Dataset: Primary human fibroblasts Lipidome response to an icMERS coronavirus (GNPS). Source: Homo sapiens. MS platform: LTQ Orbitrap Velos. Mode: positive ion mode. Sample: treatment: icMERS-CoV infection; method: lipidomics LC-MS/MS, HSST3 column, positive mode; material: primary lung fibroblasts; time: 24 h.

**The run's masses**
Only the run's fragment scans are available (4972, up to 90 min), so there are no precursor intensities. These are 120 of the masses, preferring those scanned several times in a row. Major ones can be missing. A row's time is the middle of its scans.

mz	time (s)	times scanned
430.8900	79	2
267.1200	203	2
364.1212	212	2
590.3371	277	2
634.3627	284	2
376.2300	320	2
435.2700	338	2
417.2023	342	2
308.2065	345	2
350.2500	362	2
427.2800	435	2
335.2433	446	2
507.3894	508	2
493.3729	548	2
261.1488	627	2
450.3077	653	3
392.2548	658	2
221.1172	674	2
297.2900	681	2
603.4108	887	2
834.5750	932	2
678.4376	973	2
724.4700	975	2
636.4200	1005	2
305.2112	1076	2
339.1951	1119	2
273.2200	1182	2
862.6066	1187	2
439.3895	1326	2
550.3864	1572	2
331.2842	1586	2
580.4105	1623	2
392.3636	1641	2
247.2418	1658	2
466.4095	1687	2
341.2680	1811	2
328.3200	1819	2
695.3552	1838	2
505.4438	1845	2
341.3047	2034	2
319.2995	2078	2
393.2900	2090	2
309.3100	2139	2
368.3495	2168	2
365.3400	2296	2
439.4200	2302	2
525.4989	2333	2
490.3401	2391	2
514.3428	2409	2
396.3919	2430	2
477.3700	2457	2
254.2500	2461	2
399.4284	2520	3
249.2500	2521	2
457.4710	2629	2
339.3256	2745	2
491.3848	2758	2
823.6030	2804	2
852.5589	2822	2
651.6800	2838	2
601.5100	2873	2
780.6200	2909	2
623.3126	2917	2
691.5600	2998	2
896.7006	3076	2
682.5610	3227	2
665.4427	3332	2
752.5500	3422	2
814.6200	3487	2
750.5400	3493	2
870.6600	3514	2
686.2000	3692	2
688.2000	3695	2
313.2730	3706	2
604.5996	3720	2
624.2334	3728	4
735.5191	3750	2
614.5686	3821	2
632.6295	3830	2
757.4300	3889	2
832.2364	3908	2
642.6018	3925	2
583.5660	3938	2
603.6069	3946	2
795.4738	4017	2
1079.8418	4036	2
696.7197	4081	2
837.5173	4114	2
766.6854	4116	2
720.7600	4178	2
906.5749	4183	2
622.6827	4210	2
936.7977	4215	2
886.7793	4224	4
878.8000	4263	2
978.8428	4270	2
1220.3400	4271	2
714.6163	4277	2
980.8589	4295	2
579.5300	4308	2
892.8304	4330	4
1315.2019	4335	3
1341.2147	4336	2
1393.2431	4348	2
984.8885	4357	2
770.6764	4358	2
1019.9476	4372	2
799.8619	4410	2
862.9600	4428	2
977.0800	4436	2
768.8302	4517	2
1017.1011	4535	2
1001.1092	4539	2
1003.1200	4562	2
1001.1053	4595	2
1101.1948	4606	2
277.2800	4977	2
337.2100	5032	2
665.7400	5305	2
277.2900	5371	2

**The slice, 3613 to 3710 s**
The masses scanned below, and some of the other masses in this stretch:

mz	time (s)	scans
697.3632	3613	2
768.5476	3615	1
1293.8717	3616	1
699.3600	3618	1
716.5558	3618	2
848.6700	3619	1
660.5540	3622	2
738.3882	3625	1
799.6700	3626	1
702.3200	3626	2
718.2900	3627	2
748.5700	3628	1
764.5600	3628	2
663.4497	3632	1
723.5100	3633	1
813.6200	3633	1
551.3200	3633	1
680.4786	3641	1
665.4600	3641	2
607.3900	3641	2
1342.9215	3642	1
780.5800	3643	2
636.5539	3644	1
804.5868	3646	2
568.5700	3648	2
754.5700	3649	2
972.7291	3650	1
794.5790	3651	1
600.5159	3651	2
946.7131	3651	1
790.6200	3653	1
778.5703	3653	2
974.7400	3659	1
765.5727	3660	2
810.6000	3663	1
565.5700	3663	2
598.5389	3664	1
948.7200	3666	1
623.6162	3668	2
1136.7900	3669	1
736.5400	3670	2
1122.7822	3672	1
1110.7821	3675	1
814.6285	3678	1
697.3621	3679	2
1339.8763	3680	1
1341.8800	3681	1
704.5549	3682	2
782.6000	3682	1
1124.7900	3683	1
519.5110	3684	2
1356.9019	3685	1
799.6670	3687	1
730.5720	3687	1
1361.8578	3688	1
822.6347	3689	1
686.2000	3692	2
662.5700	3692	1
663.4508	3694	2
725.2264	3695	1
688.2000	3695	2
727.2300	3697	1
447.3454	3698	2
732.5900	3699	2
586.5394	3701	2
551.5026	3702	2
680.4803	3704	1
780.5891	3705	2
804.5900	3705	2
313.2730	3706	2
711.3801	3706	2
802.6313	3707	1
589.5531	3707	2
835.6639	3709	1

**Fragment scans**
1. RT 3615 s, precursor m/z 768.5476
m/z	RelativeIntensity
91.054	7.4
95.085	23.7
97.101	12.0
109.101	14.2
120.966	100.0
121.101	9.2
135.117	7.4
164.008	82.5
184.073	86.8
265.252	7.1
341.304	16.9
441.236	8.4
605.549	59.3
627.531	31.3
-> Neutral losses: C2H8NO4P to 627.531. Low-mass fragments fit 97.101 C7H13+. No confident formula. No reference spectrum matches.

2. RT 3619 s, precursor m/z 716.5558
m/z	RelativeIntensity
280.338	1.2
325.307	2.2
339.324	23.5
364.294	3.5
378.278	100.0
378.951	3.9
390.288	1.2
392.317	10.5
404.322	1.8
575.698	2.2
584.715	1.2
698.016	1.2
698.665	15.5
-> Ion C40H79NO7P+, likely [M+H]+ of C40H78NO7P; structure open. A better scan would help confirm this.
Annotated peaks: 392.317 = C24H42NO3+; 339.324 = C22H43O2+

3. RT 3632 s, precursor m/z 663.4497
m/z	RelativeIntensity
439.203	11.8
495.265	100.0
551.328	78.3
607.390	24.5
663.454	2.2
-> Likely Tris(2,4-di-tert-butylphenyl)phosphate, CC(C)(C)c1ccc(OP(=O)(Oc2ccc(C(C)(C)C)cc2C(C)(C)C)Oc2ccc(C(C)(C)C)cc2C(C)(C)C)c(C(C)(C)C)c1 (C42H63O4P, [M+H]+). A better scan would help confirm this.
Structure candidates for C42H63O4P [M+H]+, most likely first: Tris(2,4-di-tert-butylphenyl)phosphate, CC(C)(C)c1ccc(OP(=O)(Oc2ccc(C(C)(C)C)cc2C(C)(C)C)Oc2ccc(C(C)(C)C)cc2C(C)(C)C)c(C(C)(C)C)c1, p=0.74; tris(3,5-ditert-butylphenyl) phosphate, CC(C)(C)c1cc(OP(=O)(Oc2cc(C(C)(C)C)cc(C(C)(C)C)c2)Oc2cc(C(C)(C)C)cc(C(C)(C)C)c2)cc(C(C)(C)C)c1, p=0.04; none of these, p=0.22
Annotated peaks: 663.454 = C42H64O4P+ precursor; 607.390 = C38H56O4P+ loss of C4H8; 551.328 = C34H48O4P+; 495.265 = C30H40O4P+; 439.203 = C26H32O4P+

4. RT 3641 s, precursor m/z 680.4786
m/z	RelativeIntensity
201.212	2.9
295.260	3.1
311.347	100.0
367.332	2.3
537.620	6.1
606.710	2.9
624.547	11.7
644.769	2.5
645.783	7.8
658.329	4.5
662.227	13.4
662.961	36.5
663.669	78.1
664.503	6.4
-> Ion formula probably C42H67NO4P+. This ion alone may not settle the call. Some main peaks are unassigned, so the spectrum may be mixed.

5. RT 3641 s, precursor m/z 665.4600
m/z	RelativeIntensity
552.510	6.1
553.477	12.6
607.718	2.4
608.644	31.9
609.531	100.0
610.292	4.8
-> Ion formula probably C42H64O4P+. What was isolated is the M+2 isotope of that ion.

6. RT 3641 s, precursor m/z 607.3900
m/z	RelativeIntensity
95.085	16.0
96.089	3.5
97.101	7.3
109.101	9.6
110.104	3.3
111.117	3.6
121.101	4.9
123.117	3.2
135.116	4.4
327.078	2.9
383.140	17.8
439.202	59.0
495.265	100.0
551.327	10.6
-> Ion C38H56O4P+, likely [M+H]+ of C38H55O4P; structure open.
Structure candidates for C38H55O4P [M+H]+, most likely first: CC(C)(C)c1ccc(OP(=O)(Oc2ccc(C(C)(C)C)cc2C(C)(C)C)Oc2ccc(C(C)(C)C)cc2C(C)(C)C)cc1 (in silico), p=0.16; (2-tert-butylphenyl) bis(2,4-ditert-butylphenyl) phosphate, CC(C)(C)c1ccc(OP(=O)(Oc2ccccc2C(C)(C)C)Oc2ccc(C(C)(C)C)cc2C(C)(C)C)c(C(C)(C)C)c1, p=0.04; none of these, p=0.80
Annotated peaks: 551.327 = C34H48O4P+ loss of C4H8; 495.265 = C30H40O4P+; 439.202 = C26H32O4P+; 383.140 = C22H24O4P+; 135.116 = C10H15+; 121.101 = C9H13+; 109.101 = C8H13+; 97.101 = C7H13+; 95.085 = C7H11+

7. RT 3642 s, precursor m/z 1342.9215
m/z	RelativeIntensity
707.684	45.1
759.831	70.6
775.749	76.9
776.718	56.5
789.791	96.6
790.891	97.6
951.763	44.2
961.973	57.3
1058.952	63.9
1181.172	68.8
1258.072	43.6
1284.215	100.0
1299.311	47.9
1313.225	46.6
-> Ion formula probably C84H130NO8P2+. This ion alone may not settle the call. Some main peaks are unassigned, so the spectrum may be mixed.

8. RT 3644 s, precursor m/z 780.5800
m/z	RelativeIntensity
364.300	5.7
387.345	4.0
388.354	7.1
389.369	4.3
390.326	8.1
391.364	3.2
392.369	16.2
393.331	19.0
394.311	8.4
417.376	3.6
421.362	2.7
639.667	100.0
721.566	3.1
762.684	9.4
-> Ion formula probably C45H83NO7P+. A better scan would help confirm this. Some main peaks are unassigned, so the spectrum may be mixed.

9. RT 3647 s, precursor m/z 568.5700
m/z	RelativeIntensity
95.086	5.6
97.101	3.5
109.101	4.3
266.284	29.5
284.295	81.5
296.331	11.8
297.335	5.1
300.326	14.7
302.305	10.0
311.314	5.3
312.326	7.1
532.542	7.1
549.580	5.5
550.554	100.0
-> Reads as inorganic or metal-containing ion. A better scan would help confirm this.

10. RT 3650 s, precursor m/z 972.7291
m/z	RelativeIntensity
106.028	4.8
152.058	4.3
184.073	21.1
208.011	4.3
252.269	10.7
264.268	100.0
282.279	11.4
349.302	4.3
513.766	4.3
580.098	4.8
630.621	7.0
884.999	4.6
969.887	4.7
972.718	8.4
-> Lipid Hex2Cer 42:2;O2 (C54H101NO13, [M+H]+); chains and positions are not fixed. A better scan would help confirm this.
Annotated peaks: 630.621 = C42H80NO2+; 282.279 = C18H36NO+; 264.268 = C18H34N+; 252.269 = C17H34N+; 106.028 = C6H4NO+

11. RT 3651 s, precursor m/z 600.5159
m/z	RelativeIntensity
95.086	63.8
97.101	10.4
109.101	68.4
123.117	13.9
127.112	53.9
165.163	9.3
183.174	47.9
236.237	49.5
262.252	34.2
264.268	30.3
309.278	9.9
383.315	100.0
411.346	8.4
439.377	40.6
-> Ion formula probably C35H70NO6+. A better scan would help confirm this.
Annotated peaks: 439.377 = C27H51O4+; 411.346 = C25H47O4+; 383.315 = C23H43O4+; 309.278 = C20H37O2+; 264.268 = C18H34N+; 262.252 = C18H32N+; 236.237 = C16H30N+; 183.174 = C12H23O+; 165.163 = C12H21+; 127.112 = C8H15O+; 123.117 = C9H15+; 109.101 = C8H13+; 97.101 = C7H13+; 95.086 = C7H11+

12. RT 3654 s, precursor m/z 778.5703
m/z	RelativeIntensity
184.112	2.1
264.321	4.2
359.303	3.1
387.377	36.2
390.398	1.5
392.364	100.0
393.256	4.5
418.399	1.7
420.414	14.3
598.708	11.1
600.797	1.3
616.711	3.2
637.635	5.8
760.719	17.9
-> Ion formula C45H81NO7P+; adduct and structure open. Class: Glycerophospholipids. A better scan would help confirm this.

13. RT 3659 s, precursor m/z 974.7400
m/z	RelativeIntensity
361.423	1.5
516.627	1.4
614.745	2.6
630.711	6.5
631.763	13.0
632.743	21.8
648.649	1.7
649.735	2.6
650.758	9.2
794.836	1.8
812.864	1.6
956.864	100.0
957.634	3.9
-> Ion formula probably C54H102NO13+. What was isolated is the M+2 isotope of that ion.

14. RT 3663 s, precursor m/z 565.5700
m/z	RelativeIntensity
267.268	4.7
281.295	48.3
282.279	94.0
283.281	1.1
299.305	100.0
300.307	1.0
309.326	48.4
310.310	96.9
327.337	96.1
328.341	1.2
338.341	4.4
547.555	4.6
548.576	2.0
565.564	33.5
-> Tentatively N-[2-(hexadecanoylamino)ethyl]octadecanamide, CCCCCCCCCCCCCCCCCC(=O)NCCNC(=O)CCCCCCCCCCCCCCC or a related isomer (C36H72N2O2, [M+H]+). Class: Fatty Acyls.
Structure candidates for C36H72N2O2 [M+H]+, most likely first: N-[2-(hexadecanoylamino)ethyl]octadecanamide, CCCCCCCCCCCCCCCCCC(=O)NCCNC(=O)CCCCCCCCCCCCCCC, p=0.42; none of these, p=0.58
Annotated peaks: 565.564 = C36H73N2O2+ precursor; 547.555 = C36H71N2O+ loss of H2O; 338.341 = C22H44NO+; 327.337 = C20H43N2O+; 310.310 = C20H40NO+; 309.326 = C20H41N2+; 299.305 = C18H39N2O+; 282.279 = C18H36NO+; 281.295 = C18H37N2+; 267.268 = C18H35O+

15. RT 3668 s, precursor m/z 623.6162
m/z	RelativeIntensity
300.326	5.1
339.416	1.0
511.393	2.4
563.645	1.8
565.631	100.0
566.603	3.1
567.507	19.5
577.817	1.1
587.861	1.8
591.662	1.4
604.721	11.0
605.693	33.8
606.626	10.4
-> Reads as inorganic or metal-containing ion.

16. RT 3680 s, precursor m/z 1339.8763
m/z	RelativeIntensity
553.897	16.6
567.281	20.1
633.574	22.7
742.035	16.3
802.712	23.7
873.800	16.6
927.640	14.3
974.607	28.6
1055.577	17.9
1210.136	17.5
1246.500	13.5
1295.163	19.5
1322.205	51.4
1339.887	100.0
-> Ion formula probably C68H127N2O23+. This ion alone may not settle the call. Some main peaks are unassigned, so the spectrum may be mixed.

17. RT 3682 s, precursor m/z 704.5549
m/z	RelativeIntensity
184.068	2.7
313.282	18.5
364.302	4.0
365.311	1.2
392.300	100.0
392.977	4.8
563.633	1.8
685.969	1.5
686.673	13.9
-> Ion formula probably C39H79NO7P+. A better scan would help confirm this.

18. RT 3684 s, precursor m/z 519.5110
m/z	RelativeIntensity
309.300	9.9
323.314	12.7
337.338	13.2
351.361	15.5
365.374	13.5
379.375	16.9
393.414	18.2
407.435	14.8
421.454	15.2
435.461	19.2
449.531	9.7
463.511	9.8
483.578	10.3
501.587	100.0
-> Ion formula probably C35H67O2+. A better scan would help confirm this. Some main peaks are unassigned, so the spectrum may be mixed.

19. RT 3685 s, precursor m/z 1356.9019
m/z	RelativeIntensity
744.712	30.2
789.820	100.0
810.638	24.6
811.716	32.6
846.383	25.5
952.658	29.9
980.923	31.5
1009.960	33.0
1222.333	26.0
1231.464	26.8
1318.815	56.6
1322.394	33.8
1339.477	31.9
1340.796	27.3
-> Ion formula probably C68H130N3O23+. This ion alone may not settle the call. Some main peaks are unassigned, so the spectrum may be mixed.

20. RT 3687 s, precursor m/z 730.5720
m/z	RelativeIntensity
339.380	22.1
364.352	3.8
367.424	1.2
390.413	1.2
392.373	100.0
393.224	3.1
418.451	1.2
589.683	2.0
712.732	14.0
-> Ion formula probably C41H81NO7P+. A better scan would help confirm this. Some main peaks are unassigned, so the spectrum may be mixed.

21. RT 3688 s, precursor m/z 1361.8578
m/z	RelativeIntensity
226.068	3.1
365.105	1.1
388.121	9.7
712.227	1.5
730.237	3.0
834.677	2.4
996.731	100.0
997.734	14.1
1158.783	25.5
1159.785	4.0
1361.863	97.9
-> Ion C68H126N2NaO23+, likely [M+Na]+ of C68H126N2O23; structure open.
Structure candidates for C68H126N2O23 [M+Na]+, most likely first: Gb4Cer d18:1/24:0, CCCCCCCCCCCCCC=CC(O)C(COC1OC(CO)C(OC2OC(CO)C(OC3OC(CO)C(O)C(OC4OC(CO)C(O)C(O)C4NC(C)=O)C3O)C(O)C2O)C(O)C1O)NC(=O)CCCCCCCCCCCCCCCCCCCCCCC, p=0.12; none of these, p=0.88
Annotated peaks: 1361.863 = C68H126N2NaO23+ precursor; 1158.783 = C60H113NNaO18+

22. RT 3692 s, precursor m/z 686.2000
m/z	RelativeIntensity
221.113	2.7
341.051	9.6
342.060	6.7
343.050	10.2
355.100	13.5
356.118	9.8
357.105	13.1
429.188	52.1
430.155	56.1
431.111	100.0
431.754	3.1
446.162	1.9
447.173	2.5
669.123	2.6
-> Reads as siloxane background ion. A better scan would help confirm this.

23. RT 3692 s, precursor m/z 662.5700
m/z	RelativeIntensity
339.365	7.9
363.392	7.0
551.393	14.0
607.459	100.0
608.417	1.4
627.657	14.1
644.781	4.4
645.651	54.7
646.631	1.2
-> Ion formula C41H76NO5+; adduct and structure open. A better scan would help confirm this. Some main peaks are unassigned, so the spectrum may be mixed.

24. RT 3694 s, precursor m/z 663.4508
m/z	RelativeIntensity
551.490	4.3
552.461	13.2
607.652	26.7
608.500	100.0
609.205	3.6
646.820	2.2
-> Ion formula C42H64O4P+; adduct and structure open. A better scan would help confirm this. Some main peaks are unassigned, so the spectrum may be mixed.

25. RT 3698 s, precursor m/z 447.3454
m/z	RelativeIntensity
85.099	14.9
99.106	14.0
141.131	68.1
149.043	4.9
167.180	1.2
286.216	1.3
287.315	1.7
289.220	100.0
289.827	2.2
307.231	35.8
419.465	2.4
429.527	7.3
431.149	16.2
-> Ion formula probably C28H47O4+. Some main peaks are unassigned, so the spectrum may be mixed.

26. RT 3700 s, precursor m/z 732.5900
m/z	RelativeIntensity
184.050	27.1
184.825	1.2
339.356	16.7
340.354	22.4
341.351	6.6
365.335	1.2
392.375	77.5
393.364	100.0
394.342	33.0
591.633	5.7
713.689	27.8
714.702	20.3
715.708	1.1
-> Ion formula C41H83NO7P+; adduct and structure open. A better scan would help confirm this.
Annotated peaks: 340.354 = C22H46NO+

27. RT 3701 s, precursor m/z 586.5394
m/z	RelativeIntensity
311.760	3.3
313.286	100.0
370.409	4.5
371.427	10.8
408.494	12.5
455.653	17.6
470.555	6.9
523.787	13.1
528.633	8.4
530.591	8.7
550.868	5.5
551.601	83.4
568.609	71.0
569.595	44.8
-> Ion formula probably C35H72NO5+. A better scan would help confirm this.

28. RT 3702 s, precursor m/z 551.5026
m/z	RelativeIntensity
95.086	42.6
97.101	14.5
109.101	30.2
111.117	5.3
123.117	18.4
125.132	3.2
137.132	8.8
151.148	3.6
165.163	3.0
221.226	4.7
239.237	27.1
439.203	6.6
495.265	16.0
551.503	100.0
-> Ion formula C35H67O4+; adduct and structure open.
Annotated peaks: 551.503 = C35H67O4+ precursor; 239.237 = C16H31O+; 221.226 = C16H29+; 165.163 = C12H21+; 151.148 = C11H19+; 137.132 = C10H17+; 125.132 = C9H17+; 123.117 = C9H15+; 111.117 = C8H15+; 109.101 = C8H13+; 97.101 = C7H13+; 95.086 = C7H11+

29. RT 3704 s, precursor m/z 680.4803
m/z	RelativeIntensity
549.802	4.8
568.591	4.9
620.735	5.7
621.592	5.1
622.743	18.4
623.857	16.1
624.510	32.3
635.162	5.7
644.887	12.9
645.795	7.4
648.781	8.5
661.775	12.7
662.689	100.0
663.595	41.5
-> Ion formula probably C42H67NO4P+. This ion alone may not settle the call.

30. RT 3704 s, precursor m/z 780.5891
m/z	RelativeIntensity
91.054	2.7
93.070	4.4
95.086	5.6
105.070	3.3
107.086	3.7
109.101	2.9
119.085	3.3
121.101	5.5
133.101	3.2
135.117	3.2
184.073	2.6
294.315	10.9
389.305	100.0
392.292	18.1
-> Ion formula C45H83NO7P+; adduct and structure open. Class: Glycerophospholipids. A better scan would help confirm this.
Annotated peaks: 389.305 = C25H41O3+; 294.315 = C20H40N+; 121.101 = C9H13+; 95.086 = C7H11+; 93.070 = C7H9+

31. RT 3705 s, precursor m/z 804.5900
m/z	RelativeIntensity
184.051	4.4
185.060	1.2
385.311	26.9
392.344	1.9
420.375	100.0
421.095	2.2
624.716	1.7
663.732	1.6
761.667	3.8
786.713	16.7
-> Ion formula C47H83NO7P+; adduct and structure open. Class: Glycerophospholipids. A better scan would help confirm this.
Annotated peaks: 385.311 = C26H41O2+

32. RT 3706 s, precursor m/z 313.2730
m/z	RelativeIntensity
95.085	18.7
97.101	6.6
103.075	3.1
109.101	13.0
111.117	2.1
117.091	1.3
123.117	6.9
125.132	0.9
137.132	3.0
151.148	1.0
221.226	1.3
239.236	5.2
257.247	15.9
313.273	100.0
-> Likely the lipid MG 16:0 (C19H38O4, [M+H-H2O]+).
Annotated peaks: 313.273 = C19H37O3+ precursor; 257.247 = C16H33O2+ loss of C3H4O; 239.236 = C16H31O+ loss of C3H6O2; 221.226 = C16H29+ loss of C3H8O3; 151.148 = C11H19+; 137.132 = C10H17+; 125.132 = C9H17+; 123.117 = C9H15+; 117.091 = C6H13O2+; 111.117 = C8H15+; 109.101 = C8H13+; 103.075 = C5H11O2+; 97.101 = C7H13+; 95.085 = C7H11+

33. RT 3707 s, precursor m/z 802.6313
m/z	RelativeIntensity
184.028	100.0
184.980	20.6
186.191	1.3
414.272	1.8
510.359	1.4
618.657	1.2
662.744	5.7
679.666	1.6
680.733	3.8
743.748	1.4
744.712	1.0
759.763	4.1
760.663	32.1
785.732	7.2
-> Ion formula probably C45H89NO8P+. A better scan would help confirm this.

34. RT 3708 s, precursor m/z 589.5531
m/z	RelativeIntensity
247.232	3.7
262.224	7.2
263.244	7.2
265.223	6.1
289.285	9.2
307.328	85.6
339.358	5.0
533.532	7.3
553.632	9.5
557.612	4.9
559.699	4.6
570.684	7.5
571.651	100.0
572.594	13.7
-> Ion formula C39H73O3+; adduct and structure open. A better scan would help confirm this. Some main peaks are unassigned, so the spectrum may be mixed.

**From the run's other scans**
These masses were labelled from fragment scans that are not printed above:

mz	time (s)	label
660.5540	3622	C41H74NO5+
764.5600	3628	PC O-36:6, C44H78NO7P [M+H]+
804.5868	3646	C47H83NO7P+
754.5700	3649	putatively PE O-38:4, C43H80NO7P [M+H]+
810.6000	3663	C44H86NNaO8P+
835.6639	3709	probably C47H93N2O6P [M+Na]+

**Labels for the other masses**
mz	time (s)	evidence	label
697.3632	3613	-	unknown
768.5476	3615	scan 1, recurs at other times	unknown (perhaps background, or a peak's tail)
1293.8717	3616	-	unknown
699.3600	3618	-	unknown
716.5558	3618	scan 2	probably C40H78NO7P [M+H]+
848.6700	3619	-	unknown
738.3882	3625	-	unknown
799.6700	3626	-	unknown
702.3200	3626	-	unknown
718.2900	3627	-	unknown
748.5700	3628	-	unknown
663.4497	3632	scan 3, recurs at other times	likely Tris(2,4-di-tert-butylphenyl)phosphate, C42H63O4P [M+H]+, usually a lab contaminant (perhaps background, or a peak's tail)
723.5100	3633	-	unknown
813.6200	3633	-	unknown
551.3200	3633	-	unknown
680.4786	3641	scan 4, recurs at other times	tentatively C42H67NO4P+ (the spectrum may be mixed) (perhaps background, or a peak's tail)
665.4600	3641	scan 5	perhaps an isotope peak of C42H64O4P+
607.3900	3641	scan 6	probably C38H55O4P [M+H]+
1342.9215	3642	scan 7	tentatively C84H130NO8P2+ (the spectrum may be mixed)
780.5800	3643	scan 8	tentatively C45H83NO7P+ (the spectrum may be mixed)
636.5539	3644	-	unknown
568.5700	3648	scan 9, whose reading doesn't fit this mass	unknown
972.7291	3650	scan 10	likely Hex2Cer 42:2;O2, C54H101NO13 [M+H]+
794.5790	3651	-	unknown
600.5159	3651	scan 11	tentatively C35H70NO6+
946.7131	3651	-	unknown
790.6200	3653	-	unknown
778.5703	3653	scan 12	probably C45H81NO7P+
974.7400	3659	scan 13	perhaps an isotope peak of C54H102NO13+
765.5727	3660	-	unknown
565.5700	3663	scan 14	tentatively N-[2-(hexadecanoylamino)ethyl]octadecanamide or an isomer, C36H72N2O2 [M+H]+, usually a lab contaminant
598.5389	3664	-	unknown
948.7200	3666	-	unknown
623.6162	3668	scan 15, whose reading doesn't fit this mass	unknown
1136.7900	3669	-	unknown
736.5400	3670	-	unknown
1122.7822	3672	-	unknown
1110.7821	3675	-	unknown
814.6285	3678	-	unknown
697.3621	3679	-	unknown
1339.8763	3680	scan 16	tentatively C68H127N2O23+ (the spectrum may be mixed)
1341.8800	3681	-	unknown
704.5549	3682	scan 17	tentatively C39H79NO7P+
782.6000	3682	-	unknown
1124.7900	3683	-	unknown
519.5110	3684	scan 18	tentatively C35H67O2+ (the spectrum may be mixed)
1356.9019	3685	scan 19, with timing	probably [M+NH4]+ of the molecule that gives 1361.8578 (C68H126N2O23)
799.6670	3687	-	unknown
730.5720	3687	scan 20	tentatively C41H81NO7P+ (the spectrum may be mixed)
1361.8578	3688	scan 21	probably C68H126N2O23 [M+Na]+
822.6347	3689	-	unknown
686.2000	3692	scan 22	probably a siloxane background ion
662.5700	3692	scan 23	probably C41H76NO5+ (the spectrum may be mixed)
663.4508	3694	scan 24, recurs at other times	probably C42H64O4P+ (the spectrum may be mixed) (perhaps background, or a peak's tail)
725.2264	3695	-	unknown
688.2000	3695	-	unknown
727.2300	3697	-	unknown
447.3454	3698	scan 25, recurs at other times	tentatively C28H47O4+ (the spectrum may be mixed) (perhaps background, or a peak's tail)
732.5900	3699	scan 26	probably C41H83NO7P+
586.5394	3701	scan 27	tentatively C35H72NO5+
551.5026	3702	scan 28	C35H67O4+
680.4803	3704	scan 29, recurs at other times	tentatively C42H67NO4P+ (perhaps background, or a peak's tail)
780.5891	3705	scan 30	probably C45H83NO7P+
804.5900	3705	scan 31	probably C47H83NO7P+
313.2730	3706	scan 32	likely MG 16:0, C19H38O4 [M+H-H2O]+
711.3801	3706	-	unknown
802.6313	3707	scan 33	tentatively C45H89NO8P+
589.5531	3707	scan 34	probably C39H73O3+ (the spectrum may be mixed)

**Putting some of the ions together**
- At 3688 s, 2 masses probably come from one molecule, C68H126N2O23: 1361.8578 [M+Na]+ and 1356.9019 [M+NH4]+.